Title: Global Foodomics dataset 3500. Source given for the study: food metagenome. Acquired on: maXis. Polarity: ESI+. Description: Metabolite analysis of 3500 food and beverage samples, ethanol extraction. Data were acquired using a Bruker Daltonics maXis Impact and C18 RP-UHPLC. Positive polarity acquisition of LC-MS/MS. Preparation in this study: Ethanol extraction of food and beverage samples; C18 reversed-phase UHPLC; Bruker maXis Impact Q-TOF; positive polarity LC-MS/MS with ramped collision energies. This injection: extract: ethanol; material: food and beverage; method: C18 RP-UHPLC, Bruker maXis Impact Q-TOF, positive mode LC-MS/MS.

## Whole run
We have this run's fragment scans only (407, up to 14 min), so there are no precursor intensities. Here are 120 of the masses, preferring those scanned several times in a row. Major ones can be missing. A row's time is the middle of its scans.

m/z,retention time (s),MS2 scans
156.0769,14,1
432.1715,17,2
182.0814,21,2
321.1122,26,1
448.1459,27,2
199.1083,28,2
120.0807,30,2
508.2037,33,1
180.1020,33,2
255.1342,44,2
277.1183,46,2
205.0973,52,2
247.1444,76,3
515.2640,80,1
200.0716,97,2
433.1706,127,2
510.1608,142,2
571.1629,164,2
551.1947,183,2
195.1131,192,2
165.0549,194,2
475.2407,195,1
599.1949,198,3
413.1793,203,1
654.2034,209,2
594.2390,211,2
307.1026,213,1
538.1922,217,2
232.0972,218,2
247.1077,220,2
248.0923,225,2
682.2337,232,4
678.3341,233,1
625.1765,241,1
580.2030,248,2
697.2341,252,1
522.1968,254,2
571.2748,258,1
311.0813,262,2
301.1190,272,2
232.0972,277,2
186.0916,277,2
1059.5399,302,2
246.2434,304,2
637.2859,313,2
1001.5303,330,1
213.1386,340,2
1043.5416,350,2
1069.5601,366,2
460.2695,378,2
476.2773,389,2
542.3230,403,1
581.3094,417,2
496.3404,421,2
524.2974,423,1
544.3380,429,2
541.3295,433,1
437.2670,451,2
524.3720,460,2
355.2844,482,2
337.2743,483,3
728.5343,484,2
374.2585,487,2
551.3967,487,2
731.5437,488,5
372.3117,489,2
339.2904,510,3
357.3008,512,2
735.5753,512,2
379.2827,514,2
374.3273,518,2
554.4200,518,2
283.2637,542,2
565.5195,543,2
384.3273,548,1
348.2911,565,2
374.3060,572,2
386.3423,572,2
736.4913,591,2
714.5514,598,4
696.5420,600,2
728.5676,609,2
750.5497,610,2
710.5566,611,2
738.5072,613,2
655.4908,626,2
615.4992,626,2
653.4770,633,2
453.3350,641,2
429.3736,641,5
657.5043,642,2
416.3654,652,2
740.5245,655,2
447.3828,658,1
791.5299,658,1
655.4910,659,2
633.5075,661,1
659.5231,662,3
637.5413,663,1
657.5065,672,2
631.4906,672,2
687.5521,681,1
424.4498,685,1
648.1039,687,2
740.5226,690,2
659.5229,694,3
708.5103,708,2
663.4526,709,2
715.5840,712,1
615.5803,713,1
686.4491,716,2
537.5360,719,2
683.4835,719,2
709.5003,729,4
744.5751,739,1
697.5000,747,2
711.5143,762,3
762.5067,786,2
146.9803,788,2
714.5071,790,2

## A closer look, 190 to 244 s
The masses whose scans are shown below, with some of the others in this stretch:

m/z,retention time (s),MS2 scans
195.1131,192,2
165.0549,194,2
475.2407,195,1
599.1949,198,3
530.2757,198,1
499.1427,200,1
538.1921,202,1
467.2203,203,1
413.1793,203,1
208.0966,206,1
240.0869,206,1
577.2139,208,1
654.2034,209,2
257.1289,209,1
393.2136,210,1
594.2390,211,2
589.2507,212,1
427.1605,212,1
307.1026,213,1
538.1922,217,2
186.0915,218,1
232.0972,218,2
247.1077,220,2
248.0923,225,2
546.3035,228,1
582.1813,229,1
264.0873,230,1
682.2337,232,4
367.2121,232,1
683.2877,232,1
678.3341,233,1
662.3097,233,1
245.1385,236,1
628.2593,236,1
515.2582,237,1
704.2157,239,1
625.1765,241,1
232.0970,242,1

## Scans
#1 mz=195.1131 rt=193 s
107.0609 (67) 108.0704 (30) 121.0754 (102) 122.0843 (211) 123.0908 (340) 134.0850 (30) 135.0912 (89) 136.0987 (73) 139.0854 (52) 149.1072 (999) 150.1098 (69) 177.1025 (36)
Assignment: Ion C10H15N2O2+, likely [M+H]+ of C10H14N2O2; structure open. Likely class: Diazines.
Ranked candidates for C10H14N2O2 [M+H]+: 4-(5,6-dimethylpyrazin-2-yl)butanoic acid, Cc1ncc(CCCC(=O)O)nc1C (0.10) | Cc1cnc(C)c(CCCC(=O)O)n1 (in silico) (0.07) | Cc1cnc(CCCC(=O)O)c(C)n1 (in silico) (0.04) | other (0.79)
Peaks: m/z 107.0609 C6H7N2+ | m/z 121.0754 C7H9N2+ | m/z 122.0843 C7H10N2+• | m/z 123.0908 C7H11N2+ | m/z 135.0912 C8H11N2+ | m/z 149.1072 C9H13N2+

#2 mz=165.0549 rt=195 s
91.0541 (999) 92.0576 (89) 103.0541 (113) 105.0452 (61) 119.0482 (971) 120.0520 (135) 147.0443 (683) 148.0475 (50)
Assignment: Composition C9H9O3+; not identified further. Likely class: Cinnamic acids and derivatives.
Peaks: m/z 91.0541 C7H7+ | m/z 103.0541 C8H7+ | m/z 119.0482 C8H7O+ | m/z 147.0443 C9H7O2+

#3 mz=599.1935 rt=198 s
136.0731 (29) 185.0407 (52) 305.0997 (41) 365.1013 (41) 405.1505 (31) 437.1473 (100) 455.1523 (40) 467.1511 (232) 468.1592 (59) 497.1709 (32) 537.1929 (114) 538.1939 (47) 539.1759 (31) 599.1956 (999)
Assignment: Ion C25H36NaO15+, likely [M+Na]+ of C25H36O15; structure open.
Ranked candidates for C25H36O15 [M+Na]+: CC(O)(CC(=O)O)CC(=O)OCC1OC(OCCc2ccc(O)cc2)C(OC2OCC(O)(CO)C2O)C(O)C1O (0.38) | CC(O)(CC(=O)O)CC(=O)Oc1ccc(CCOC2OC(CO)C(O)C(O)C2OC2OCC(O)(CO)C2O)cc1 (0.04) | other (0.58)
Peaks: m/z 305.0997 C14H18NaO6+ | m/z 405.1505 C19H26NaO8+ | m/z 455.1523 C19H28NaO11+ | m/z 467.1511 C20H28NaO11+ | m/z 468.1592 C20H29NaO11+• | m/z 537.1929 C24H34NaO12+ | m/z 539.1759 C25H31O13+ | m/z 599.1956 precursor

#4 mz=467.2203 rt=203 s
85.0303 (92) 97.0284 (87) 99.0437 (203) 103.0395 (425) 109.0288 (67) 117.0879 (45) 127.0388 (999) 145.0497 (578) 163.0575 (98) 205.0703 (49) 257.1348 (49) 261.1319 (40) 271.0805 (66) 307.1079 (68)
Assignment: Small ions: 145.0497 C6H9O4+, 127.0388 C6H7O3+, 109.0288 C6H5O2+, 103.0395 C4H7O3+, 99.0437 C5H7O2+, 97.0284 C5H5O2+. No formula scored well. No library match.

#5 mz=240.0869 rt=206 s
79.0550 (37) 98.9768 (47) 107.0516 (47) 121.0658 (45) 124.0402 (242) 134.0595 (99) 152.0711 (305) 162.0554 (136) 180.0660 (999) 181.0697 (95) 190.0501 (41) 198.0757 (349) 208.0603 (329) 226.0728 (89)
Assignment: Ion C11H14NO5+, likely [M+H]+ of C11H13NO5; structure open.
Peaks: m/z 124.0402 C6H6NO2+ | m/z 134.0595 C8H8NO+ | m/z 152.0711 C8H10NO2+ | m/z 162.0554 C9H8NO2+ | m/z 180.0660 C9H10NO3+ | m/z 190.0501 C10H8NO3+ | m/z 198.0757 C9H12NO4+ | m/z 208.0603 C10H10NO4+

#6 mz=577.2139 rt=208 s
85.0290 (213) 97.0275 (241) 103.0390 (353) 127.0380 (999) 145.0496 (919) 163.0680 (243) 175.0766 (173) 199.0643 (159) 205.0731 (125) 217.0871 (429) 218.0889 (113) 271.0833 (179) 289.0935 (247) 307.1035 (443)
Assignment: Composition C25H37O15+; not identified further. This ion alone may not settle the call.
Peaks: m/z 85.0290 C4H5O2+ | m/z 97.0275 C5H5O2+ | m/z 103.0390 C4H7O3+ | m/z 127.0380 C6H7O3+ | m/z 145.0496 C6H9O4+

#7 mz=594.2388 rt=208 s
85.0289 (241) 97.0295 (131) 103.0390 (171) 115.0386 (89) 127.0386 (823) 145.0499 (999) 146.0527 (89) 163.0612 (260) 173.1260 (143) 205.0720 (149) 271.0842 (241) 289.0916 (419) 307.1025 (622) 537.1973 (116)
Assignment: Composition C25H40NO15+; not identified further.
Peaks: m/z 85.0289 C4H5O2+ | m/z 103.0390 C4H7O3+ | m/z 115.0386 C5H7O3+ | m/z 127.0386 C6H7O3+ | m/z 145.0499 C6H9O4+ | m/z 271.0842 C15H13NO4+• | m/z 289.0916 C12H17O8+ | m/z 307.1025 C12H19O9+

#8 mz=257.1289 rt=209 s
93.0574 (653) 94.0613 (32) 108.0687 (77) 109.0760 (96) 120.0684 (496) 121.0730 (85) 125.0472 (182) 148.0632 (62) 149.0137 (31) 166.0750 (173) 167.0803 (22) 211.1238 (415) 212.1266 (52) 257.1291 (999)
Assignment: Composition C15H17N2O2+; not identified further. Likely class: Carboxylic acids and derivatives.
Peaks: m/z 93.0574 C6H7N+• | m/z 108.0687 C6H8N2+• | m/z 109.0760 C6H9N2+ | m/z 120.0684 C7H8N2+• | m/z 125.0472 C6H7NO2+• | m/z 211.1238 C14H15N2+ | m/z 257.1291 precursor

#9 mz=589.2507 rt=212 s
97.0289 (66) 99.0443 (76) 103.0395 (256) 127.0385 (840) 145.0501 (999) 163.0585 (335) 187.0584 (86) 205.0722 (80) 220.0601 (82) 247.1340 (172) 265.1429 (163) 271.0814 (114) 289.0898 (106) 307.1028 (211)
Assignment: Ion C27H41O14+, likely [M+H]+ of C27H40O14; structure open.
Ranked candidates for C27H40O14 [M+H]+: CC(=CC=CC1(O)C2(C)COC1(C)CC(OC1OC(COC(=O)CC(C)(O)CC(=O)O)C(O)C(O)C1O)C2)C(=O)O (0.22) | CC(C=CC1(O)C2(C)COC1(C)CC(OC1OC(COC(=O)CC(C)(O)CC(=O)O)C(O)C(O)C1O)C2)=CC(=O)O (in silico) (0.15) | other (0.63)
Peaks: m/z 97.0289 C5H5O2+ | m/z 99.0443 C5H7O2+ | m/z 103.0395 C4H7O3+ | m/z 127.0385 C6H7O3+ | m/z 145.0501 C6H9O4+ | m/z 265.1429 C15H21O4+ | m/z 271.0814 C12H15O7+ | m/z 307.1028 C12H19O9+

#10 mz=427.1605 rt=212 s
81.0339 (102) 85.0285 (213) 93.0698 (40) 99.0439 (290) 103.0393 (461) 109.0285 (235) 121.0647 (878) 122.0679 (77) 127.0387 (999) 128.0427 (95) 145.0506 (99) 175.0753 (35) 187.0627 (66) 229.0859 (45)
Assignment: Composition C20H27O10+; not identified further.
Ranked candidates for C20H28O11 [M+H-H2O]+: CC(O)(CC(=O)O)CC(=O)OCC1OC(Oc2ccc(CCO)cc2)C(O)C(O)C1O (0.21) | other (0.79)
Peaks: m/z 81.0339 C5H5O+ | m/z 85.0285 C4H5O2+ | m/z 99.0439 C5H7O2+ | m/z 103.0393 C4H7O3+ | m/z 109.0285 C6H5O2+ | m/z 121.0647 C8H9O+ | m/z 127.0387 C6H7O3+ | m/z 229.0859 C14H13O3+

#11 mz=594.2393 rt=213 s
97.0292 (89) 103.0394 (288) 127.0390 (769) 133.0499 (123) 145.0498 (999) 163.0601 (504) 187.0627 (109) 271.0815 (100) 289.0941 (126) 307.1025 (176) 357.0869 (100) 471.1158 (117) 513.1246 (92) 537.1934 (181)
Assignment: Ion C25H40NO15+, likely [M+NH4]+ of C25H36O15; structure open.
Peaks: m/z 97.0292 C5H5O2+ | m/z 103.0394 C4H7O3+ | m/z 127.0390 C6H7O3+ | m/z 133.0499 C5H9O4+ | m/z 145.0498 C6H9O4+ | m/z 163.0601 C6H11O5+ | m/z 187.0627 C11H9NO2+• | m/z 271.0815 C12H15O7+ | m/z 289.0941 C15H15NO5+• | m/z 307.1025 C12H19O9+

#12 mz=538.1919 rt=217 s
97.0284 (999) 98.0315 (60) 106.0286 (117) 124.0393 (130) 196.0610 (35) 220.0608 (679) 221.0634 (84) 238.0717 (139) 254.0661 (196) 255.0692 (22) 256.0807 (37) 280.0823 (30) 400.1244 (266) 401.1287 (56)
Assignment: [M+H]+ of C25H31NO12; a weak lead is O=C(OCC1(O)COC(OC2C(Oc3ccc(CCO)cc3)OC(CO)C(O)C2O)C1O)c1cccnc1 or something close to it. Likely class: Organooxygen compounds.
Peaks: m/z 97.0284 C5H5O2+ | m/z 106.0286 C6H4NO+ | m/z 124.0393 C6H6NO2+ | m/z 220.0608 C11H10NO4+ | m/z 238.0717 C11H12NO5+ | m/z 254.0661 C11H12NO6+ | m/z 400.1244 C17H22NO10+

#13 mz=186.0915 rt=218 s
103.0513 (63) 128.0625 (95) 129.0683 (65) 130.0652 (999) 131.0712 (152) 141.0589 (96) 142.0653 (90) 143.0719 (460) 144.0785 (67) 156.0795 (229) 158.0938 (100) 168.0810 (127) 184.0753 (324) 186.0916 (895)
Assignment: Mass differences fit H2O to 168.0810, CH2O to 156.0795. Small ions: 168.0810 C12H10N+, 142.0653 C10H8N+, 130.0652 C9H8N+. Possible markers: 130.0652 (indole methylene). No formula scored well. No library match.

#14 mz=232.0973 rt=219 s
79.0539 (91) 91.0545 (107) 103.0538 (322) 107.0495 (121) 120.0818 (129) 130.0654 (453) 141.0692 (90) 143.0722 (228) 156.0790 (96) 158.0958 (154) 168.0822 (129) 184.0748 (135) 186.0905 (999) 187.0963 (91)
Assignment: Ion C13H14NO3+, likely [M+H]+ of C13H13NO3; structure open. Likely class: Carboxylic acids and derivatives.
Ranked candidates for C13H13NO3 [M+H]+: 2-(furan-2-ylamino)-3-phenylpropanoic acid, O=C(O)C(Cc1ccccc1)Nc1ccco1 (0.14) | O=C(O)C(Cc1ccccc1)N1CC=CC1=O (in silico) (0.14) | 2-(but-3-ynoylamino)-3-phenylpropanoic acid, C#CCC(=O)NC(Cc1ccccc1)C(=O)O (0.03) | other (0.69)
Peaks: m/z 79.0539 C6H7+ | m/z 91.0545 C7H7+ | m/z 103.0538 C8H7+ | m/z 107.0495 C7H7O+ | m/z 130.0654 C9H8N+ | m/z 141.0692 C11H9+ | m/z 143.0722 C10H9N+• | m/z 158.0958 C11H12N+ | m/z 184.0748 C12H10NO+ | m/z 186.0905 C12H12NO+

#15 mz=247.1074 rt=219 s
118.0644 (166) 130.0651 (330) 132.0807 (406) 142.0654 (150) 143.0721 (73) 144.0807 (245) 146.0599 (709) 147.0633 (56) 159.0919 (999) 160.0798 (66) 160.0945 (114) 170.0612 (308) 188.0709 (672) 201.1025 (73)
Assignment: Putatively N-Acetyltryptophan (C13H14N2O3, [M+H]+): c1cccc2c(CC(N=C(C)O)C(=O)O)c[nH]c12. Belongs to Organic acids and derivatives / Carboxylic acids and derivatives.
Peaks: m/z 118.0644 C8H8N+ (*c1c[nH]c2ccccc12) | m/z 130.0651 C9H8N+ indolylmethyl (quinolinium) | m/z 132.0807 C9H10N+ (*Cc1c[nH]c2ccccc12) | m/z 142.0654 C10H8N+ | m/z 144.0807 C10H10N+ | m/z 146.0599 C9H8NO+ | m/z 159.0919 C10H11N2+ tryptophan immonium | m/z 188.0709 C11H10NO2+ (*C(Cc1c[nH]c2ccccc12)C(=O)O) | m/z 201.1025 C12H13N2O+

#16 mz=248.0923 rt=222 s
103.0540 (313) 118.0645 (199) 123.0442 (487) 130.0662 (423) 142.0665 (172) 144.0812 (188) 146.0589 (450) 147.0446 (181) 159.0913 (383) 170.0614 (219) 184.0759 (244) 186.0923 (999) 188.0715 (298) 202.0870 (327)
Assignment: Ion C13H14NO4+, likely [M+H]+ of C13H13NO4; structure open.

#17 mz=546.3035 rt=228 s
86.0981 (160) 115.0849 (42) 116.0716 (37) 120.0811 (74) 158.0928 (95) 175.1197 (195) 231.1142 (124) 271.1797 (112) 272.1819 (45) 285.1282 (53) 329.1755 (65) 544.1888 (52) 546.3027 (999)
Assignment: Ion C26H40N7O6+, likely [M+H]+ of C26H39N7O6; structure open. Likely class: Polypeptides. A better scan would help confirm this.
Ranked candidates for C26H39N7O6 [M+H]+: CC(C)CC(NC(=O)C(CCCNC(=N)N)NC(=O)C1CCC(=O)N1)C(=O)NC(Cc1ccccc1)C(=O)O (in silico) (0.07) | CCC(C)C(NC(=O)C(CCCNC(=N)N)NC(=O)C1CCC(=O)N1)C(=O)NC(Cc1ccccc1)C(=O)O (in silico) (0.07) | other (0.86)
Peaks: m/z 120.0811 C8H10N+ | m/z 158.0928 C6H12N3O2+ | m/z 175.1197 C6H15N4O2+ | m/z 271.1797 C17H23N2O+ | m/z 285.1282 C21H17O+ | m/z 329.1755 C20H25O4+ | m/z 546.3027 precursor

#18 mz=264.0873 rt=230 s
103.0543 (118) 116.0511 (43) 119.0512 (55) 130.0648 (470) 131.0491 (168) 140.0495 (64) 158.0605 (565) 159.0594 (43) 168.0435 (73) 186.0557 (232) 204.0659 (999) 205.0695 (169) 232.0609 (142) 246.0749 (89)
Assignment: Ion C13H14NO5+, likely [M+H]+ of C13H13NO5; structure open.
Peaks: m/z 103.0543 C8H7+ | m/z 130.0648 C9H8N+ | m/z 131.0491 C9H7O+ | m/z 140.0495 C10H6N+ | m/z 158.0605 C10H8NO+ | m/z 168.0435 C11H6NO+ | m/z 186.0557 C11H8NO2+ | m/z 204.0659 C11H10NO3+ | m/z 232.0609 C12H10NO4+

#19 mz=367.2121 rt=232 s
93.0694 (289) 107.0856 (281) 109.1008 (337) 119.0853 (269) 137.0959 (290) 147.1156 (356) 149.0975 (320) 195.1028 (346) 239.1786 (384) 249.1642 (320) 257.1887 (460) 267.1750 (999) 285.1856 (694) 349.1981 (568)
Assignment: Ion C20H31O6+, likely [M+H]+ of C20H30O6; structure open.
Peaks: m/z 93.0694 C7H9+ | m/z 107.0856 C8H11+ | m/z 109.1008 C8H13+ | m/z 119.0853 C9H11+ | m/z 137.0959 C9H13O+ | m/z 239.1786 C18H23+ | m/z 249.1642 C19H21+ | m/z 267.1750 C19H23O+ | m/z 285.1856 C19H25O2+

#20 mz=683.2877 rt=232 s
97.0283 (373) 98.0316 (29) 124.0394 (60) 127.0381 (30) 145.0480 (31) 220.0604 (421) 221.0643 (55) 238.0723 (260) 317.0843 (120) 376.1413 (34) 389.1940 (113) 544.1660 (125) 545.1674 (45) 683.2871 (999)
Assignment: Tentative composition C31H48NaO15+. This ion alone may not settle the call.

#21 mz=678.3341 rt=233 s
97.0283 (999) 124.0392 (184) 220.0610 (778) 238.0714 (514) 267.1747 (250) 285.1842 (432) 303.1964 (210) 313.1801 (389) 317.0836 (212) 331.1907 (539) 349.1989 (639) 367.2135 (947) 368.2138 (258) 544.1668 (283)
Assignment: Tentative composition C31H52NO15+.
Peaks: m/z 97.0283 C5H5O2+ | m/z 220.0610 C11H10NO4+ | m/z 238.0714 C11H12NO5+ | m/z 267.1747 C19H23O+ | m/z 285.1842 C19H25O2+ | m/z 303.1964 C19H27O3+ | m/z 313.1801 C20H25O3+ | m/z 331.1907 C20H27O4+ | m/z 367.2135 C23H29NO3+• | m/z 368.2138 C27H28O+•

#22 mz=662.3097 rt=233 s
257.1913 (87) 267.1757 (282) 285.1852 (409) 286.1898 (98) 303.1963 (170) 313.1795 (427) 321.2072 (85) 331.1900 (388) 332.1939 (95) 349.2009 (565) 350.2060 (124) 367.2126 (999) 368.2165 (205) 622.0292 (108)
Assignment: Formula candidates: C31H49N3NaO9S+ 0.11. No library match.

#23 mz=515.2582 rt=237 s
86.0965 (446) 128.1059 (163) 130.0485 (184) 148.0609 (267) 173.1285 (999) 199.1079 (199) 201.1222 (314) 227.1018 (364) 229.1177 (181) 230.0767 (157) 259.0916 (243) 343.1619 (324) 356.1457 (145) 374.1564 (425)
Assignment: Small ions: 173.1285 C8H17N2O2+, 148.0609 C5H10NO4+, 86.0965 C5H12N+. Possible markers: 86.0965 (leucine or isoleucine immonium). No formula scored well. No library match.

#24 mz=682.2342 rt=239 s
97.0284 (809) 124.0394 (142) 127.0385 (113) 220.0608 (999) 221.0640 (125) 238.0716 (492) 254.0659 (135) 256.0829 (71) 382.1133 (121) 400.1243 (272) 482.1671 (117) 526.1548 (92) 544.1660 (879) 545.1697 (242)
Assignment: Ion C31H40NO16+, likely [M+H]+ of C31H39NO16; structure open.
Peaks: m/z 97.0284 C5H5O2+ | m/z 124.0394 C6H6NO2+ | m/z 127.0385 C6H7O3+ | m/z 220.0608 C11H10NO4+ | m/z 238.0716 C11H12NO5+ | m/z 254.0659 C11H12NO6+ | m/z 382.1133 C17H20NO9+ | m/z 400.1243 C17H22NO10+ | m/z 482.1671 C22H28NO11+ | m/z 526.1548 C23H28NO13+ | m/z 544.1660 C23H30NO14+

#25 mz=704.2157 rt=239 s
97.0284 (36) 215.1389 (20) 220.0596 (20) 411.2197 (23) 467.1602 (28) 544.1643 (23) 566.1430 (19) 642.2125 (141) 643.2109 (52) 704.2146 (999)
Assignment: Ion C31H39NNaO16+, likely [M+Na]+ of C31H39NO16; structure open. This ion alone may not settle the call.
Peaks: m/z 97.0284 C5H5O2+ | m/z 220.0596 C11H10NO4+ | m/z 411.2197 C28H29NO2+• | m/z 467.1602 C15H31O16+ | m/z 566.1430 C29H26O12+• | m/z 643.2109 C28H37NO16+• | m/z 704.2146 precursor

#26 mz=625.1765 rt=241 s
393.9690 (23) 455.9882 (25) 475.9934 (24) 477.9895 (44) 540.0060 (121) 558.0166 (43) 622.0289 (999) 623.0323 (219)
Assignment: Composition C28H33O16+; not identified further. Some main peaks are unassigned, so the spectrum may be mixed.

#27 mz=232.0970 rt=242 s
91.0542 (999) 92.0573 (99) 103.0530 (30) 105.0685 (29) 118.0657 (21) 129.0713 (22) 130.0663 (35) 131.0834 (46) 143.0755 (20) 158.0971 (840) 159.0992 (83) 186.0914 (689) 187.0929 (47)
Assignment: Ion C13H14NO3+, likely [M+H]+ of C13H13NO3; structure open.
Ranked candidates for C13H13NO3 [M+H]+: O=C(O)C(Cc1ccccc1)N1CC=CC1=O (in silico) (0.09) | O=C(O)C1CCC(=O)N1C=Cc1ccccc1 (in silico) (0.04) | 1-benzyl-3-oxa-8-azabicyclo[3.2.1]octane-2,4-dione, O=C1OC(=O)C2(Cc3ccccc3)CCC1N2 (0.04) | other (0.83)
Peaks: m/z 91.0542 C7H7+ | m/z 158.0971 C11H12N+ | m/z 186.0914 C12H12NO+

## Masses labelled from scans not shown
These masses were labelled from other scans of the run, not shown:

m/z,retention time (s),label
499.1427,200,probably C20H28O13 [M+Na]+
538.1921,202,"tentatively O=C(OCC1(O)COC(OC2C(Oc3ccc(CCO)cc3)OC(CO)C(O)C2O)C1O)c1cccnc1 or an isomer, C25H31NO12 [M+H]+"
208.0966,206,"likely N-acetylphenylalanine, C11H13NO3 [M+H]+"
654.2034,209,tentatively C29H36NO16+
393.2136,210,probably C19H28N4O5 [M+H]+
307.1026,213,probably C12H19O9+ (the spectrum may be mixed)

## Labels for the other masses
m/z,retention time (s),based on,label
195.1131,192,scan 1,probably C10H14N2O2 [M+H]+
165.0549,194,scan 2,C9H9O3+
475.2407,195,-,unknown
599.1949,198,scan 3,probably C25H36O15 [M+Na]+
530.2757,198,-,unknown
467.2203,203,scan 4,unknown
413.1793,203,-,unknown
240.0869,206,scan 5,probably C11H13NO5 [M+H]+
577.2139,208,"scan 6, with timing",probably [M+H]+ of the molecule that gives 594.2390 (C25H36O15)
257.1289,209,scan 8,C15H17N2O2+
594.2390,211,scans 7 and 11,probably C25H36O15 [M+NH4]+
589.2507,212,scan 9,probably C27H40O14 [M+H]+
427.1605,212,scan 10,C20H27O10+
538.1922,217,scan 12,"tentatively O=C(OCC1(O)COC(OC2C(Oc3ccc(CCO)cc3)OC(CO)C(O)C2O)C1O)c1cccnc1 or an isomer, C25H31NO12 [M+H]+"
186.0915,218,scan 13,unknown
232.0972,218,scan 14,probably C13H13NO3 [M+H]+
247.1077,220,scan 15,"putatively N-Acetyltryptophan, C13H14N2O3 [M+H]+"
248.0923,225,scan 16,probably C13H13NO4 [M+H]+
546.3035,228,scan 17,probably C26H39N7O6 [M+H]+
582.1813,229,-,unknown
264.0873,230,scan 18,probably C13H13NO5 [M+H]+
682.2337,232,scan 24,probably C31H39NO16 [M+H]+
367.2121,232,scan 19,probably C20H30O6 [M+H]+
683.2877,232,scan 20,tentatively C31H48NaO15+
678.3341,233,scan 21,tentatively C31H52NO15+
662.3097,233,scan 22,unknown
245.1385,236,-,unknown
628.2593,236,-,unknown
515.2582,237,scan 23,unknown
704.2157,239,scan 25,probably C31H39NO16 [M+Na]+
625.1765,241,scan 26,probably C28H33O16+ (the spectrum may be mixed)
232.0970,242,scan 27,probably C13H13NO3 [M+H]+

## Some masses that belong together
- At 211 s, 2 masses probably come from one molecule, C25H36O15: 594.2390 [M+NH4]+ and 577.2139 [M+H]+.